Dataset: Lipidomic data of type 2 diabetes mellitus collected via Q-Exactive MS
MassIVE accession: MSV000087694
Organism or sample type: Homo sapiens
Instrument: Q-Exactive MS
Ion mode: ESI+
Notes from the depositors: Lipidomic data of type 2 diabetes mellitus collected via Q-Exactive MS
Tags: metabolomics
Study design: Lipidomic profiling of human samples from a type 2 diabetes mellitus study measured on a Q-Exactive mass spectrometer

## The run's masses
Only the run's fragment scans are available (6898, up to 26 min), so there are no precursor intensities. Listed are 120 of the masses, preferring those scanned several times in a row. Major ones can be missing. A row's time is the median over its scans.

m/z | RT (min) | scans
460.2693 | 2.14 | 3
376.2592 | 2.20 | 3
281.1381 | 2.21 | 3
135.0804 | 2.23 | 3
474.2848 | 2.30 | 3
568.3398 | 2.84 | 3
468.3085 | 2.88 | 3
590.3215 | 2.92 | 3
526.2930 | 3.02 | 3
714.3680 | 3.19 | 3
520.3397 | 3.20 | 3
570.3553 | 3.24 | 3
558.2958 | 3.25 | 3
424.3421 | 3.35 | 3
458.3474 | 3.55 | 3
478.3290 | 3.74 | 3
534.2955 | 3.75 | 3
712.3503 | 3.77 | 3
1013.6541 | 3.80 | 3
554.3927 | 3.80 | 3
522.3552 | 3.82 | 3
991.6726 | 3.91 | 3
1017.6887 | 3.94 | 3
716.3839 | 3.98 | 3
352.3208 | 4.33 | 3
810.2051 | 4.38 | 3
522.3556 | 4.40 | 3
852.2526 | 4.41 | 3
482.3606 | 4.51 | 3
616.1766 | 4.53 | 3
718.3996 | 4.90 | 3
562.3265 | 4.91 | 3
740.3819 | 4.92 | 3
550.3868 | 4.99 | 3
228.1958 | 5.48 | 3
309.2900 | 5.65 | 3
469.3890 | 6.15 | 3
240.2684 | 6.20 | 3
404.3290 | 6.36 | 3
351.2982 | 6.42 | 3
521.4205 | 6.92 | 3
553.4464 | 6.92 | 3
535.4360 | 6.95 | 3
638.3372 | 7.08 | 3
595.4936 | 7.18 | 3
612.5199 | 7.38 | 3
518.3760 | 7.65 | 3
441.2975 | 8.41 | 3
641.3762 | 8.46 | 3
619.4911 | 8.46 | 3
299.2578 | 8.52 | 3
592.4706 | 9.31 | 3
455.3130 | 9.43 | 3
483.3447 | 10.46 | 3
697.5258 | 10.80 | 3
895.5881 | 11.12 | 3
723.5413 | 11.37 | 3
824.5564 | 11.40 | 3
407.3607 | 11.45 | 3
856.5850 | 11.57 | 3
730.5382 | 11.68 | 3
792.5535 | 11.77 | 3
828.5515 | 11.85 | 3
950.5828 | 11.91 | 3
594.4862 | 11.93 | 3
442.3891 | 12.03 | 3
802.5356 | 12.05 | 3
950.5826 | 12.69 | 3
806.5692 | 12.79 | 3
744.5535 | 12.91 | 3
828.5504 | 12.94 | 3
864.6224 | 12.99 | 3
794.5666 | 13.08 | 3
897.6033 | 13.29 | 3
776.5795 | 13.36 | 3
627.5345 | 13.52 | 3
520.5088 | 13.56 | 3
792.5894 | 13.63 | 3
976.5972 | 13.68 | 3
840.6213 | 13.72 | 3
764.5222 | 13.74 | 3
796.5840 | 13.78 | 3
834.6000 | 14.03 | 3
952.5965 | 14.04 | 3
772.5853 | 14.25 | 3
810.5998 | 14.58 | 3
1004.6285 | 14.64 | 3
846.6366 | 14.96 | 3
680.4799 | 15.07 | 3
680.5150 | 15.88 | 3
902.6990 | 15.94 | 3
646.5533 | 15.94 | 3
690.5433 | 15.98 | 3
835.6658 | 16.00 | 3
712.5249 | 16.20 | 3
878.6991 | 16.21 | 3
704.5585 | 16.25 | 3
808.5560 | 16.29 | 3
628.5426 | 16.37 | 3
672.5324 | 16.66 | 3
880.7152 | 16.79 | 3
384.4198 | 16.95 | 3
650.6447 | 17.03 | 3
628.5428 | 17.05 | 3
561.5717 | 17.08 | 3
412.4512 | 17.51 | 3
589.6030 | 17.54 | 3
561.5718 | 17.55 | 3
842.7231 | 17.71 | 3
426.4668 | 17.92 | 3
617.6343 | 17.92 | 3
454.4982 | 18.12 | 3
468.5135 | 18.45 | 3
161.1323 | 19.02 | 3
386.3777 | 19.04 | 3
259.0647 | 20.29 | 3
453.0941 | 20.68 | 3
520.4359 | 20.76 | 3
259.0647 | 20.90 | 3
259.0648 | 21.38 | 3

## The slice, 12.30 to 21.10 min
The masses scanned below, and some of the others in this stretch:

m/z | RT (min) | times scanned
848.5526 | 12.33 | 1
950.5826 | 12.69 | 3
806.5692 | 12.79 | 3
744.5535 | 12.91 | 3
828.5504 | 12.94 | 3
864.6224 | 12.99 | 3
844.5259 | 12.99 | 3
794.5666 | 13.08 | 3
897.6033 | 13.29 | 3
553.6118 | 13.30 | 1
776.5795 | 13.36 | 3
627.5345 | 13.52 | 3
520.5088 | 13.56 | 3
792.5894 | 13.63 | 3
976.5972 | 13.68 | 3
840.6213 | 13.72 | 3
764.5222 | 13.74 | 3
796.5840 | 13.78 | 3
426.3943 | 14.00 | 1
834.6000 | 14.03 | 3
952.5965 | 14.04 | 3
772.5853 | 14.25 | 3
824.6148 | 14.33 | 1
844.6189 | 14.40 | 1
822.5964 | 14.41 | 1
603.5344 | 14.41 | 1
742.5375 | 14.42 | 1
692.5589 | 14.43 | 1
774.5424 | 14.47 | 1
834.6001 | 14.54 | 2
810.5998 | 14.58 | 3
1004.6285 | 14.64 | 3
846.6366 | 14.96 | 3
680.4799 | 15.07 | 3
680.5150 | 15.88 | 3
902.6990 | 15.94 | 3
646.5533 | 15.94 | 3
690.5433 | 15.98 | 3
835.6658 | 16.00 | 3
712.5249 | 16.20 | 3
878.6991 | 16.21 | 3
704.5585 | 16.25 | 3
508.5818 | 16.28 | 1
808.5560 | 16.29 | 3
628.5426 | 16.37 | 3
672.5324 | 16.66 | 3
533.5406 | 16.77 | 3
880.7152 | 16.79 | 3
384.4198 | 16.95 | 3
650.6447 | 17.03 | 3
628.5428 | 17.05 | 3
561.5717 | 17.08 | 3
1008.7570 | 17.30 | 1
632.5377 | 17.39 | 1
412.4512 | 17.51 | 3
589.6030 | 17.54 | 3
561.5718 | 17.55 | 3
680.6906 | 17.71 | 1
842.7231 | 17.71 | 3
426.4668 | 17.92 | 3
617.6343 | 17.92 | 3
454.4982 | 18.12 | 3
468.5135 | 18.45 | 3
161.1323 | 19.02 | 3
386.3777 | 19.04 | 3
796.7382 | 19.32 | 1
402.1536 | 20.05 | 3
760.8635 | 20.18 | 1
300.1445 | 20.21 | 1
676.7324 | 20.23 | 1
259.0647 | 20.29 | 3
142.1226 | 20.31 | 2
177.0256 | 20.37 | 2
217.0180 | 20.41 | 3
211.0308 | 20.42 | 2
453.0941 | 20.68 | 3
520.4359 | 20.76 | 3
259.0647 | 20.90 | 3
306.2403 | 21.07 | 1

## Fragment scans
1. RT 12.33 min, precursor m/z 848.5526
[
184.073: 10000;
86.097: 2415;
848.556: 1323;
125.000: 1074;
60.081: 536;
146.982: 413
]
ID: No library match. No confident formula. Small ions: 86.097 C5H12N+, 60.081 C3H10N+.

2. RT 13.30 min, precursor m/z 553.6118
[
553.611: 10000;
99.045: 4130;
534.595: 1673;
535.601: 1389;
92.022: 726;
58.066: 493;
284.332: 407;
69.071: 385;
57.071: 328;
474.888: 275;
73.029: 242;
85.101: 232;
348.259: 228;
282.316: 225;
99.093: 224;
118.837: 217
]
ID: Best ion formula, uncertain: C37H78NO+. What was isolated is the M+1 isotope of that ion.

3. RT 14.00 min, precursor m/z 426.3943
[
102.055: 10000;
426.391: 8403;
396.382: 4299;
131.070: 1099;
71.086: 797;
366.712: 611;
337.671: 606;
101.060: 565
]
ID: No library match. No confident formula. Small ions: 102.055 C4H8NO2+, 101.060 C5H9O2+, 71.086 C5H11+.

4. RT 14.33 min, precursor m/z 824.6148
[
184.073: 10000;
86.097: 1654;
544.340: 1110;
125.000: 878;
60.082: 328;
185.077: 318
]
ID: Composition C47H87NO8P+; not identified further.
Fragment ions:
- 544.340: C28H51NO7P+
- 184.073: C5H15NO4P+
- 125.000: C2H6O4P+
- 86.097: C5H12N+

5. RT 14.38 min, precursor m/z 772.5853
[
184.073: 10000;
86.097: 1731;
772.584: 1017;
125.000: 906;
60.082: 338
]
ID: Composition C43H83NO8P+; not identified further.
Fragment ions:
- 772.584: C43H83NO8P+ precursor
- 184.073: C5H15NO4P+
- 125.000: C2H6O4P+
- 86.097: C5H12N+

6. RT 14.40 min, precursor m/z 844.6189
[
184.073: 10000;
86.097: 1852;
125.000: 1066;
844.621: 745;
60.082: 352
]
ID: Level 3: PC O-42:8 | C50H86NO7P | [M+H]+.
Fragment ions:
- 844.621: C50H87NO7P+ precursor
- 184.073: C5H15NO4P+
- 125.000: C2H6O4P+
- 86.097: C5H12N+

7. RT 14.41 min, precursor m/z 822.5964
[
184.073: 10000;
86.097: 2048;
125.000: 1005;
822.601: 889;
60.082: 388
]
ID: Best ion formula, uncertain: C47H85NO8P+.
Fragment ions:
- 822.601: C47H85NO8P+ precursor
- 184.073: C5H15NO4P+
- 125.000: C2H6O4P+
- 86.097: C5H12N+

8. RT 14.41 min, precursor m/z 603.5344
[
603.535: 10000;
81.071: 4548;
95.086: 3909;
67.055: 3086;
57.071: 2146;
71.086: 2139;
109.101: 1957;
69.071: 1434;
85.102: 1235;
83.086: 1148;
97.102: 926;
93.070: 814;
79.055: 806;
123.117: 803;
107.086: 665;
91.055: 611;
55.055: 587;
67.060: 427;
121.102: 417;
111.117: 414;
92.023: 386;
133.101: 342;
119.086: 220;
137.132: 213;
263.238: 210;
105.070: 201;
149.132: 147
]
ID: Ion C39H71O4+, likely [M+H-H2O]+ of C39H72O5; structure open. Class: Glycerolipids.
Fragment ions:
- 603.535: C39H71O4+ precursor
- 263.238: C18H31O+
- 137.132: C10H17+
- 133.101: C10H13+
- 123.117: C9H15+
- 121.102: C9H13+
- 119.086: C9H11+
- 111.117: C8H15+
- 109.101: C8H13+
- 107.086: C8H11+
- 105.070: C8H9+
- 97.102: C7H13+
- 95.086: C7H11+
- 93.070: C7H9+
- 91.055: C7H7+
- 85.102: C6H13+
- 83.086: C6H11+
- 81.071: C6H9+
- 79.055: C6H7+
- 71.086: C5H11+
- 69.071: C5H9+
- 67.055: C5H7+
- 57.071: C4H9+
- 55.055: C4H7+

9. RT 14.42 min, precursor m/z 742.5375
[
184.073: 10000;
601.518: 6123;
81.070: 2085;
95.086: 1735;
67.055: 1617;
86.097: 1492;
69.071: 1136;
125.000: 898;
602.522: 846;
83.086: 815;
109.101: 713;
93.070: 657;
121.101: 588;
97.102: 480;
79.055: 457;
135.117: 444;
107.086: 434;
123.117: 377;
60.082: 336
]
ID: Composition C41H77NO8P+; not identified further.
Fragment ions:
- 184.073: C5H15NO4P+
- 135.117: C10H15+
- 125.000: C2H6O4P+
- 121.101: C9H13+
- 109.101: C8H13+
- 107.086: C8H11+
- 97.102: C7H13+
- 95.086: C7H11+
- 93.070: C7H9+
- 86.097: C5H12N+
- 83.086: C6H11+
- 81.070: C6H9+
- 79.055: C6H7+
- 69.071: C5H9+
- 67.055: C5H7+

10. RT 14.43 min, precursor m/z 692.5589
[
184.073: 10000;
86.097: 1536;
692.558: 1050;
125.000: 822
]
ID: Level 3: PC O-30:0 | C38H78NO7P | [M+H]+.
Fragment ions:
- 692.558: C38H79NO7P+ precursor
- 184.073: C5H15NO4P+
- 125.000: C2H6O4P+
- 86.097: C5H12N+

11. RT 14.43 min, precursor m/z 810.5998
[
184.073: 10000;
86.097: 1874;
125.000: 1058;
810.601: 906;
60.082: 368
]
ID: PC 38:4, C46H84NO8P, [M+H]+; phosphatidylcholine by its class-specific fragments. Only the total of carbons and double bonds is known.
Fragment ions:
- 810.601: C46H85NO8P+ precursor
- 184.073: C5H15NO4P+
- 125.000: C2H6O4P+
- 86.097: C5H12N+

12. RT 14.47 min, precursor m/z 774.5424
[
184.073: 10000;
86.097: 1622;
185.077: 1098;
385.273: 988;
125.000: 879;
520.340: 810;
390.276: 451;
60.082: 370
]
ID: Composition C45H77NO7P+; not identified further. Class: Glycerophospholipids.
Fragment ions:
- 520.340: C26H51NO7P+
- 385.273: C18H42O6P+
- 184.073: C5H15NO4P+
- 125.000: C2H6O4P+
- 86.097: C5H12N+

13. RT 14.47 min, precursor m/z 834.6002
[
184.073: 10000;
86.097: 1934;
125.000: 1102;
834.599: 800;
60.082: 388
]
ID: Lipid: PC 40:6 (C48H84NO8P, [M+H]+).
Fragment ions:
- 834.599: C48H85NO8P+ precursor
- 184.073: C5H15NO4P+
- 125.000: C2H6O4P+
- 86.097: C5H12N+

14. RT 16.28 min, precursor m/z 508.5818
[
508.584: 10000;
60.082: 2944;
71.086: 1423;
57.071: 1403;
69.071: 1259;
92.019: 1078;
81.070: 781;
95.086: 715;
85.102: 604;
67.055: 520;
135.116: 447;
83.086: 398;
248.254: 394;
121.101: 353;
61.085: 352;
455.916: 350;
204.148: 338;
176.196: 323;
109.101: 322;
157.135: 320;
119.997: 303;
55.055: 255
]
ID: Best ion formula, uncertain: C35H74N+.
Fragment ions:
- 508.584: C35H74N+ precursor
- 85.102: C6H13+
- 83.086: C6H11+
- 71.086: C5H11+
- 69.071: C5H9+
- 60.082: C3H10N+
- 57.071: C4H9+
- 55.055: C4H7+

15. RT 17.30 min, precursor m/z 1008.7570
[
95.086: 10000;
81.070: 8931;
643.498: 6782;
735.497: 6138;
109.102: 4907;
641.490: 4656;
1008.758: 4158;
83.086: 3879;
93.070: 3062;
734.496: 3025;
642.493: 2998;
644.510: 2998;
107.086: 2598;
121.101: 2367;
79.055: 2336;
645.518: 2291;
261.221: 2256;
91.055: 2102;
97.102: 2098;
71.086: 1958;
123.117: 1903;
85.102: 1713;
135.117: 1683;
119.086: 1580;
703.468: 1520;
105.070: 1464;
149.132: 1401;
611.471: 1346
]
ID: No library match. No confident formula. Small ions: 135.117 C10H15+, 123.117 C9H15+, 121.101 C9H13+, 119.086 C9H11+, 109.102 C8H13+, 107.086 C8H11+, 105.070 C8H9+, 97.102 C7H13+, 95.086 C7H11+, 93.070 C7H9+, 91.055 C7H7+, 85.102 C6H13+, 83.086 C6H11+, 81.070 C6H9+, 79.055 C6H7+, 71.086 C5H11+.

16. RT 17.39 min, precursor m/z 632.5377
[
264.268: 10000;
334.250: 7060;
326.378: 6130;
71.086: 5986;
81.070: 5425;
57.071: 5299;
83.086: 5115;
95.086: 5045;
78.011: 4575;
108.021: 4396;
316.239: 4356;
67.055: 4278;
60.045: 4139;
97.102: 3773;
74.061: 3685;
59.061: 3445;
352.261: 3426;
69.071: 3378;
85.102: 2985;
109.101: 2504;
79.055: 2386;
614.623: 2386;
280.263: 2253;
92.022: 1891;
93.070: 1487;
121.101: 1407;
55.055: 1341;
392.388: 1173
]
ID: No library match. No confident formula. Small ions: 121.101 C9H13+, 109.101 C8H13+, 97.102 C7H13+, 95.086 C7H11+, 93.070 C7H9+, 85.102 C6H13+, 83.086 C6H11+, 81.070 C6H9+, 79.055 C6H7+, 74.061 C3H8NO+, 69.071 C5H9+, 67.055 C5H7+, 59.061 C2H7N2+.

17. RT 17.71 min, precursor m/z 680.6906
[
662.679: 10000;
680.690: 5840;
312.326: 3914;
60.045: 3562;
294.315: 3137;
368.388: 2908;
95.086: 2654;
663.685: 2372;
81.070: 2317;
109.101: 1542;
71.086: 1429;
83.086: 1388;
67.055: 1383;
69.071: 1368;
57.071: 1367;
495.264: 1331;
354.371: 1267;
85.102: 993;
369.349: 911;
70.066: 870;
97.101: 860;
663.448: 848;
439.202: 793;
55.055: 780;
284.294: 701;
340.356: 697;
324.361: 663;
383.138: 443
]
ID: Composition C44H90NO3+; not identified further.

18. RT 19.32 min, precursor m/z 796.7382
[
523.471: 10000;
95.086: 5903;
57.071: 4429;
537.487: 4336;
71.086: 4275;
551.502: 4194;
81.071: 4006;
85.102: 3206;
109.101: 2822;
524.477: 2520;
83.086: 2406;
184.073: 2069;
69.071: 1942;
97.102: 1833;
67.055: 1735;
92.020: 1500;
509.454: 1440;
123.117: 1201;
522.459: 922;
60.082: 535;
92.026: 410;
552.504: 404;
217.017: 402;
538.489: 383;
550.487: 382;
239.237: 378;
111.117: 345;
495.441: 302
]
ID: triacylglycerol; TG 46:0; C49H94O6; [M+NH4]+. Only the total of carbons and double bonds is known.
Fragment ions:
- 123.117: C9H15+
- 109.101: C8H13+
- 97.102: C7H13+
- 95.086: C7H11+
- 85.102: C6H13+
- 83.086: C6H11+
- 81.071: C6H9+
- 71.086: C5H11+
- 69.071: C5H9+
- 67.055: C5H7+
- 57.071: C4H9+

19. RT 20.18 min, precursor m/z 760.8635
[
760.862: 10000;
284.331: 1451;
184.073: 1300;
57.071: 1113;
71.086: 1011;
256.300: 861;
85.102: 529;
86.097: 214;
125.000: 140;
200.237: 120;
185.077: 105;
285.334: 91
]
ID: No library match. No confident formula. Small ions: 86.097 C5H12N+, 85.102 C6H13+, 71.086 C5H11+.

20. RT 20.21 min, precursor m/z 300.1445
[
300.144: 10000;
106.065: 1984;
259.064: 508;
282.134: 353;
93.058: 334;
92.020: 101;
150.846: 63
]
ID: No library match. Ranked ion formulas (unconfirmed): C14H22NO6+, score 0.87. If right, neutral C14H21NO6, [M+H]+. Assuming C14H22NO6+: fragment formulas: 282.134 C14H20NO5+, 106.065 C7H8N+. Mass differences fit H2O to 282.134.

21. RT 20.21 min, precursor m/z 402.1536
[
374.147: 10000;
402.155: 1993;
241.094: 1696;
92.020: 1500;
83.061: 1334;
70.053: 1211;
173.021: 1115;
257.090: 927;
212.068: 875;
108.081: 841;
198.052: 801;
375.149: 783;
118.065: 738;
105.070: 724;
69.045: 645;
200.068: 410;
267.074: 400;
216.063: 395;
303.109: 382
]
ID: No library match. Ranked ion formulas (unconfirmed): C15H22ClN9NaO+, score 0.34. Small ions: 118.065 C8H8N+, 108.081 C7H10N+, 105.070 C8H9+, 83.061 C4H7N2+, 69.045 C3H5N2+.

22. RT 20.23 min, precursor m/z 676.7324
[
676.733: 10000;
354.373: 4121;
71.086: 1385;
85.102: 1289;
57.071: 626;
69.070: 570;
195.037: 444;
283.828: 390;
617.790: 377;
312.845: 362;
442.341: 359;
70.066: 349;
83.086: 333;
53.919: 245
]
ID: Best ion formula, uncertain: C46H94NO+.

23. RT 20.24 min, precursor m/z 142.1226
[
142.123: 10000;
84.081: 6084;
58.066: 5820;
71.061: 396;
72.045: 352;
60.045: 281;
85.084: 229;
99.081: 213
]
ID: Ion C8H16NO+, likely [M+H]+ of C8H15NO; structure open.
Fragment ions:
- 142.123: C8H16NO+ precursor
- 84.081: C5H10N+ loss of C3H6O
- 72.045: C3H6NO+ loss of C5H10
- 60.045: C2H6NO+ loss of C6H10
- 58.066: C3H8N+ loss of C5H8O

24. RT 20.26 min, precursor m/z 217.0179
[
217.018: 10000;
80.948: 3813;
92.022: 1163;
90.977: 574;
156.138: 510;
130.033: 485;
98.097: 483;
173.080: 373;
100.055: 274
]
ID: Likely inorganic or metal-containing ion. A better scan would help confirm this.

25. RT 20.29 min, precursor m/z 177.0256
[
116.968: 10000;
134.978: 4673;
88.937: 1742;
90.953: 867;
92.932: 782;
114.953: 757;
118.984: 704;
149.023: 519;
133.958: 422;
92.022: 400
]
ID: Likely inorganic or metal-containing ion.

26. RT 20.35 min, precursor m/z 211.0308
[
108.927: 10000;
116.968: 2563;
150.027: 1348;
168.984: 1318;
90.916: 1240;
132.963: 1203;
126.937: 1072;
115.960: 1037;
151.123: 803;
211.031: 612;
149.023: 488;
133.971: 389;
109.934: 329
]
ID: Likely inorganic or metal-containing ion.

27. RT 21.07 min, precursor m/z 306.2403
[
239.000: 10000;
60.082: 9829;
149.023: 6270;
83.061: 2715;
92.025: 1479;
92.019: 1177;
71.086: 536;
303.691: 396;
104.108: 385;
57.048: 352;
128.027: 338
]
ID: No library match. No confident formula. Small ions: 92.025 C4H2N3+, 83.061 C4H7N2+, 71.086 C5H11+.

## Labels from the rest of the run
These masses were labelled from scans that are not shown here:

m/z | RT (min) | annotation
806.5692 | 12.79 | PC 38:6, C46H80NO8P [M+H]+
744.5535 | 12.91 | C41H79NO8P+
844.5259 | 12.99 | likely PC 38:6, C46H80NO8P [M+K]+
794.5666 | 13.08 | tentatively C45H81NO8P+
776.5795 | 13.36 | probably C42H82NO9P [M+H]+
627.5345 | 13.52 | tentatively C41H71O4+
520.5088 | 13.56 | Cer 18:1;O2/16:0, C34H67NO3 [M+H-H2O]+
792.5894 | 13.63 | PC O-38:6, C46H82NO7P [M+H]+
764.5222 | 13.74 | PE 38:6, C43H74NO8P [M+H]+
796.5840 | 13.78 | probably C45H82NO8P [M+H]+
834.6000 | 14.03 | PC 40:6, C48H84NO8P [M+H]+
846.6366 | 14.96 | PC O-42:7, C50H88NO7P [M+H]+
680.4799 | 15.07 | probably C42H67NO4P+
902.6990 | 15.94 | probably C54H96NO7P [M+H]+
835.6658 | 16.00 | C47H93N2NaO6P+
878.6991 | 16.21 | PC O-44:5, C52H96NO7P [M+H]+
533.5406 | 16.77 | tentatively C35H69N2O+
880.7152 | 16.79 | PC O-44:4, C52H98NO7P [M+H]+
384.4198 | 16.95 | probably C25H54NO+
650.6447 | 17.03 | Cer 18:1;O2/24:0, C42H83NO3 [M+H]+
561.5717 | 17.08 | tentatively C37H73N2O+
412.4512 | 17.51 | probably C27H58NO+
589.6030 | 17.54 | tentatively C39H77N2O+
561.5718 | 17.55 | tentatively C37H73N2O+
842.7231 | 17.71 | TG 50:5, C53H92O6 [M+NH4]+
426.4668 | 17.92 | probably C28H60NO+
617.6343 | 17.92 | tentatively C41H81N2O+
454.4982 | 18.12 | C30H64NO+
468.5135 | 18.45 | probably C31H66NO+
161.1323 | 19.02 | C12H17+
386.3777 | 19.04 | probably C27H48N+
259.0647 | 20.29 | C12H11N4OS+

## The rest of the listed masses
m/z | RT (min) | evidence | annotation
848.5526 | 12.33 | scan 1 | no label
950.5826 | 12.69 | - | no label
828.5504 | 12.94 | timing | probably [M+Na]+ of the molecule that gives 844.5259 (likely PC 38:6)
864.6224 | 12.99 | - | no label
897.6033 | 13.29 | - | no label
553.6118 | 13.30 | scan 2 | perhaps an isotope peak of C37H78NO+
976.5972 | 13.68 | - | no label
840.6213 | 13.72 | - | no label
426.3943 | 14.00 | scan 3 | no label
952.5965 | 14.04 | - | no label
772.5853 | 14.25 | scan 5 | C43H83NO8P+
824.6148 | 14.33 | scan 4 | C47H87NO8P+
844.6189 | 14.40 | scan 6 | PC O-42:8, C50H86NO7P [M+H]+
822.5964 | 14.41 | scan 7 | tentatively C47H85NO8P+
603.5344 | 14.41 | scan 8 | probably C39H72O5 [M+H-H2O]+
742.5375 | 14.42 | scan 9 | C41H77NO8P+
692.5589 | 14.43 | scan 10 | PC O-30:0, C38H78NO7P [M+H]+
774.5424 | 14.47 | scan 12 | C45H77NO7P+
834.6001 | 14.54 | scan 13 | PC 40:6, C48H84NO8P [M+H]+
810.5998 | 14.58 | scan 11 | PC 38:4, C46H84NO8P [M+H]+
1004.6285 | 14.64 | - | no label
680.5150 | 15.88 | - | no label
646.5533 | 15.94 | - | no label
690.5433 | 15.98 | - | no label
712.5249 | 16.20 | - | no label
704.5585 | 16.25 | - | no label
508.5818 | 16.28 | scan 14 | tentatively C35H74N+
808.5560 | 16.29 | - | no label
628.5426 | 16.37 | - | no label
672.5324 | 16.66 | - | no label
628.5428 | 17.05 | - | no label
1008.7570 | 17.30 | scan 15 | no label
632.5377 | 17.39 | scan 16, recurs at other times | no label (perhaps background, or a peak's tail)
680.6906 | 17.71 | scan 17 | probably C44H90NO3+
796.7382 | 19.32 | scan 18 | TG 46:0, C49H94O6 [M+NH4]+
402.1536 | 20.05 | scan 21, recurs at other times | no label (perhaps background, or a peak's tail)
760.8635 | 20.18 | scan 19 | no label
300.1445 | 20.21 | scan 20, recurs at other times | no label (perhaps background, or a peak's tail)
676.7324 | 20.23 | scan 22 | tentatively C46H94NO+
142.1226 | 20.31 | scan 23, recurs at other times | probably C8H15NO [M+H]+ (perhaps background, or a peak's tail)
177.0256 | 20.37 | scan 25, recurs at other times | probably an inorganic or metal-containing ion (perhaps background, or a peak's tail)
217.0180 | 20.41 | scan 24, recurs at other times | probably an inorganic or metal-containing ion (perhaps background, or a peak's tail)
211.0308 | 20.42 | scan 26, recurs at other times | probably an inorganic or metal-containing ion (perhaps background, or a peak's tail)
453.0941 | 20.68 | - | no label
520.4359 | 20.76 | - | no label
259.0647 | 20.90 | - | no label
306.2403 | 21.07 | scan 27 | no label

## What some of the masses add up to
- At 12.99 min, 2 masses probably come from one molecule, likely PC 38:6 (C46H80NO8P): 844.5259 [M+K]+ and 828.5504 [M+Na]+.